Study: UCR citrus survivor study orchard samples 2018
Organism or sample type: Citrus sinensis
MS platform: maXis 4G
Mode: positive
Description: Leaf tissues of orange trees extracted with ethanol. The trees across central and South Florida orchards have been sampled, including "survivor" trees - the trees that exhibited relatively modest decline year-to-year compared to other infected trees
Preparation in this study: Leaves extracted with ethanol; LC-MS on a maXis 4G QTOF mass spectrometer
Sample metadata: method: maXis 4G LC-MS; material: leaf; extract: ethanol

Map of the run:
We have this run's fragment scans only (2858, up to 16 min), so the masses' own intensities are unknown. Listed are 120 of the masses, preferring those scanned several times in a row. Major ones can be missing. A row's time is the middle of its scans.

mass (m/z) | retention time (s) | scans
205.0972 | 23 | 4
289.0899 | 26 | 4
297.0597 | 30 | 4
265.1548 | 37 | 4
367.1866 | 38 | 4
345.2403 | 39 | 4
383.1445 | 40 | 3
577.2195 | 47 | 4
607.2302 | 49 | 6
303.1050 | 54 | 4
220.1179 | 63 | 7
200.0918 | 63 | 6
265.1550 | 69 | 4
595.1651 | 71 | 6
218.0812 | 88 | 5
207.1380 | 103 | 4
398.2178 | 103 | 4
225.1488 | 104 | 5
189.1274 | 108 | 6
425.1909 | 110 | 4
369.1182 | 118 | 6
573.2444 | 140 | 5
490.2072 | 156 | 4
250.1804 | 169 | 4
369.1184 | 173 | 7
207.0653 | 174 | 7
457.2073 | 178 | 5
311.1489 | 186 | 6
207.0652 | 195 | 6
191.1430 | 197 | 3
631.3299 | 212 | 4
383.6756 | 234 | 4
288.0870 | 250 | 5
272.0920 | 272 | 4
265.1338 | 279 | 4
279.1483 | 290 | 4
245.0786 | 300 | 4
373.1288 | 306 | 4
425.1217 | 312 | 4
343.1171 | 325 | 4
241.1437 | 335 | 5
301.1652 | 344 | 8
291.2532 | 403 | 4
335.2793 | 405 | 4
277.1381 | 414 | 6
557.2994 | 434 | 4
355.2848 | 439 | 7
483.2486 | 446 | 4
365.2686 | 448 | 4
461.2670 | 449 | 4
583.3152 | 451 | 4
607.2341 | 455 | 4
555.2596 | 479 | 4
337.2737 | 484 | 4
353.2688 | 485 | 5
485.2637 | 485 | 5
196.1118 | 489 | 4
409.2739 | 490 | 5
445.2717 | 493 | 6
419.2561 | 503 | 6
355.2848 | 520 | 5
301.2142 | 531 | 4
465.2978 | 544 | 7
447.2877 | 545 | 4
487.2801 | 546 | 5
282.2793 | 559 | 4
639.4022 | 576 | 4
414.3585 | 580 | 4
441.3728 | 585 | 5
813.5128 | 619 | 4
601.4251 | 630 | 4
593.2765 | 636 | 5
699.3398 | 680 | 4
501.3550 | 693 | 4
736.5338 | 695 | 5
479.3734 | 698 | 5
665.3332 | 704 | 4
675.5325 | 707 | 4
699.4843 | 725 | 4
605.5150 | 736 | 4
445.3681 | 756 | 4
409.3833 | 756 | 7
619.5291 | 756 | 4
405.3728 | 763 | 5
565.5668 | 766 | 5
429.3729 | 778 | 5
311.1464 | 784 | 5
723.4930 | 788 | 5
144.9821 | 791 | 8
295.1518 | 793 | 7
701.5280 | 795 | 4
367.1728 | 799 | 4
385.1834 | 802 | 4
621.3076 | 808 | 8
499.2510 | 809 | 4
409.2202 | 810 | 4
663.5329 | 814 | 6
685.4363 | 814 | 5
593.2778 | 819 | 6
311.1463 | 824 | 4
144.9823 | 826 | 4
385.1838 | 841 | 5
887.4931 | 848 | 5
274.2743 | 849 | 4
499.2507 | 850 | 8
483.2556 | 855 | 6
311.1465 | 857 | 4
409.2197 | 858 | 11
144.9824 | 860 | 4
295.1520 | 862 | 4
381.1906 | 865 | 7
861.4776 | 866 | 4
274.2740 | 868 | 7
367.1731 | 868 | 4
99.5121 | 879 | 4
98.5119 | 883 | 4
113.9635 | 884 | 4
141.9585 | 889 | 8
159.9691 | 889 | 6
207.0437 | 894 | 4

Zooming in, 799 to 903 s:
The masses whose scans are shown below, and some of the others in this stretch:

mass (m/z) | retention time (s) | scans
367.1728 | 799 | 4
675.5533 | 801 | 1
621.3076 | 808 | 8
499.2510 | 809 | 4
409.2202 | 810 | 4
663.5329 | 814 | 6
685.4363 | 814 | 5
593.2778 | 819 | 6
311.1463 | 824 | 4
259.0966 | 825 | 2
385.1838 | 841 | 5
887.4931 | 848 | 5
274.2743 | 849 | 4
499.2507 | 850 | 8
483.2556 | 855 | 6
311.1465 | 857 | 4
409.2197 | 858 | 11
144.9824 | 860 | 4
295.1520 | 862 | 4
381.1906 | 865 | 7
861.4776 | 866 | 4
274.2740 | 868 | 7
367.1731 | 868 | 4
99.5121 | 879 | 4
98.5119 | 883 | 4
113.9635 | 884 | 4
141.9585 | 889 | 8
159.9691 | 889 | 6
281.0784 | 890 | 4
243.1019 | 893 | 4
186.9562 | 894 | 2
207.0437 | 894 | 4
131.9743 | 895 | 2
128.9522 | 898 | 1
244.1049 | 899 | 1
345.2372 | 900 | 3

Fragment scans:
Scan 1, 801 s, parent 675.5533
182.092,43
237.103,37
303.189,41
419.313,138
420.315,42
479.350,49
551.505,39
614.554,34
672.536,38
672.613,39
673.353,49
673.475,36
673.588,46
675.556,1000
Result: Ion formula probably C40H76NaO6+.

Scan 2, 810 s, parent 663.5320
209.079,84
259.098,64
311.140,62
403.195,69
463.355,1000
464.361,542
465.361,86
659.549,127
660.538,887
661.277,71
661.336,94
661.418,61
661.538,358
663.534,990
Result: Ion formula probably C42H72NaO4+. (p = 0.61).
Assigned peaks: 663.534 C42H72NaO4+ (precursor); 464.361 C30H49NaO2+•; 463.355 C30H48NaO2+; 209.079 C9H14NaO4+
Ranked candidates for C42H72O4 [M+Na]+: C=C(C)C1CCC2(CO)C(O)CC3(C)C(CCC4C5(C)CCC(OC(=O)CCCCCCCCCCC)C(C)(C)C5CCC43C)C12 (0.10); CCCCCCCCCCCC(=O)OC1CCC2(C)C(CCC3(C)C2CC=C2C4CC(C)(C)CCC4(CO)C(O)CC23C)C1(C)C (0.04); C=C1C(O)CC2(C)C(O)CC3(C)C(CCC4C5(C)CCC(OC(=O)CCCCCCCCCCC)C(C)(C)C5CCC43C)C2C1C (0.03); other (0.83)

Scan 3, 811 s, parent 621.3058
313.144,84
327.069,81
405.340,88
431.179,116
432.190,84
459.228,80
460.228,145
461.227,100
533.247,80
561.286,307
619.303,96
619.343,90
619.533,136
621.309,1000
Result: Ion formula probably C37H41N4O5+. A better scan would help confirm this. (p = 0.79).
Assigned peaks: 621.309 C37H41N4O5+ (precursor); 561.286 C35H37N4O3+ (loss of C2H4O2); 533.247 C37H31N3O+•; 460.228 C32H30NO2+; 459.228 C28H31N2O4+; 432.190 C25H26N3O4+; 431.179 C34H23+

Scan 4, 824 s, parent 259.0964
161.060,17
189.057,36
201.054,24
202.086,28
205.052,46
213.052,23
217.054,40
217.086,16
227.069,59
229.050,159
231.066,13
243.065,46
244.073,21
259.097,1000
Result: Ion C15H15O4+, likely [M+H]+ of C15H14O4; structure open. (p = 0.90). Likely class: Coumarins and derivatives.
Assigned peaks: 259.097 C15H15O4+ (precursor); 244.073 C14H12O4+•; 243.065 C14H11O4+ (loss of CH4); 231.066 C13H11O4+ (loss of C2H4); 229.050 C13H9O4+ (loss of C2H6); 227.069 C14H11O3+ (loss of CH4O); 217.086 C13H13O3+ (loss of C2H2O); 201.054 C12H9O3+ (loss of C3H6O); 161.060 C10H9O2+ (loss of C5H6O2)
Ranked candidates for C15H14O4 [M+H]+: Xanthoxyletin, COc1c2c(cc3oc(=O)ccc13)OC(C)(C)C=C2 (0.24); 5-Methoxyseselin, COc1cc2c(c3oc(=O)ccc13)C=CC(C)(C)O2 (0.07); other (0.69)

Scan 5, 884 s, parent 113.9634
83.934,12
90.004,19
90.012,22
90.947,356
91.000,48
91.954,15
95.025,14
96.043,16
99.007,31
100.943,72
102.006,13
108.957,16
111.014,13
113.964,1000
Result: Likely inorganic or metal-containing ion. (p = 0.80)

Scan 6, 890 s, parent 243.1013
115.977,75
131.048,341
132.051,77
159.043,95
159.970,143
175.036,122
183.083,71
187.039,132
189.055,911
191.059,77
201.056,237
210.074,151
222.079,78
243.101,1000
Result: Composition C15H15O3+; not identified further. A better scan would help confirm this.

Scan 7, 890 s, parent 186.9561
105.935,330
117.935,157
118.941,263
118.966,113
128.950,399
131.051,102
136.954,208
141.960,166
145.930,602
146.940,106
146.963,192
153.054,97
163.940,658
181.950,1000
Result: Likely inorganic or metal-containing ion. (p = 0.80)

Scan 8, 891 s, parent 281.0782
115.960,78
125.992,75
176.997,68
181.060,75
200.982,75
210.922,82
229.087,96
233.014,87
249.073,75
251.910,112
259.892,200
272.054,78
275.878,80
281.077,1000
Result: Ion formula probably C15H14NaO4+. A better scan would help confirm this.

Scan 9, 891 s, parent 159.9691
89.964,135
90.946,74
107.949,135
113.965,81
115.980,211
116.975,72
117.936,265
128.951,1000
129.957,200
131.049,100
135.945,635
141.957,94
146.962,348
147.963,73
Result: Likely inorganic or metal-containing ion. (p = 0.80)

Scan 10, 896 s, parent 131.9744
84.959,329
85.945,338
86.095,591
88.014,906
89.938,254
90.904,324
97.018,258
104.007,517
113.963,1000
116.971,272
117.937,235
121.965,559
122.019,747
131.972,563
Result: Likely inorganic or metal-containing ion. (p = 0.65)

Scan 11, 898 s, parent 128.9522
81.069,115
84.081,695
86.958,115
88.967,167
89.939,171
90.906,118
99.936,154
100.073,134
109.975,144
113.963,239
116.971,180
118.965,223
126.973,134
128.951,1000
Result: Likely inorganic or metal-containing ion. (p = 0.65)

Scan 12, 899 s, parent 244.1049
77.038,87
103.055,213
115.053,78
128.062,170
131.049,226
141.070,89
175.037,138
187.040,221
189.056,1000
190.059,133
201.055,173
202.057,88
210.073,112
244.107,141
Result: Composition C15H15O3+; not identified further. The selected precursor is its M+1 isotope peak.

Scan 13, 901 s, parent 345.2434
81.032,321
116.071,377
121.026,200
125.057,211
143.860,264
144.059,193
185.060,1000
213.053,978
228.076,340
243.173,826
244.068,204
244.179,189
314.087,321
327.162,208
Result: Ion formula probably C22H33O3+. A better scan would help confirm this. Much of the strong signal is not assigned to this ion.

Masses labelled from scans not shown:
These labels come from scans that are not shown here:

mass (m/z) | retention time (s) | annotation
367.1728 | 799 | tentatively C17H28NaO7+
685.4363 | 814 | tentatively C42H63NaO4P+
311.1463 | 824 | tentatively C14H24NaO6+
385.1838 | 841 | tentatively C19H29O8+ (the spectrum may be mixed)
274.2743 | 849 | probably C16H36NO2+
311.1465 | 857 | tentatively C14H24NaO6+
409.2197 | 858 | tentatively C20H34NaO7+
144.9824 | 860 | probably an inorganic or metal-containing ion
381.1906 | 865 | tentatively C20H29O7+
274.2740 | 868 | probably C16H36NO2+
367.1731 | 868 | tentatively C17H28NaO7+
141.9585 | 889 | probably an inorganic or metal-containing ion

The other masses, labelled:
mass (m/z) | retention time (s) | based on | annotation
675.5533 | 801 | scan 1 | tentatively C40H76NaO6+
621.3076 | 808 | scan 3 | tentatively C37H41N4O5+
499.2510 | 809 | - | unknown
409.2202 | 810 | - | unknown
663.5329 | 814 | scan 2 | tentatively C42H72NaO4+
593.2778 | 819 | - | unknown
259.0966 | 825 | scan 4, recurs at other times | probably C15H14O4 [M+H]+ (perhaps background, or a peak's tail)
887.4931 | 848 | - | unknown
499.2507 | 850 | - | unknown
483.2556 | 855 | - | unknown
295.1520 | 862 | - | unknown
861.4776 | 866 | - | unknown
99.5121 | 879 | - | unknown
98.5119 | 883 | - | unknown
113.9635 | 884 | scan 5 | probably an inorganic or metal-containing ion
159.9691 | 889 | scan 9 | probably an inorganic or metal-containing ion
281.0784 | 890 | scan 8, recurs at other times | tentatively C15H14NaO4+ (perhaps background, or a peak's tail)
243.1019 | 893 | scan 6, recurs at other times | probably C15H15O3+ (perhaps background, or a peak's tail)
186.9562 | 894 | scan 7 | probably an inorganic or metal-containing ion
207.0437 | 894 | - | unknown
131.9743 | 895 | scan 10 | probably an inorganic or metal-containing ion
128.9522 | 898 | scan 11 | probably an inorganic or metal-containing ion
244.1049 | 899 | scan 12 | perhaps an isotope peak of C15H15O3+
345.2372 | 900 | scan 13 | tentatively C22H33O3+ (the spectrum may be mixed)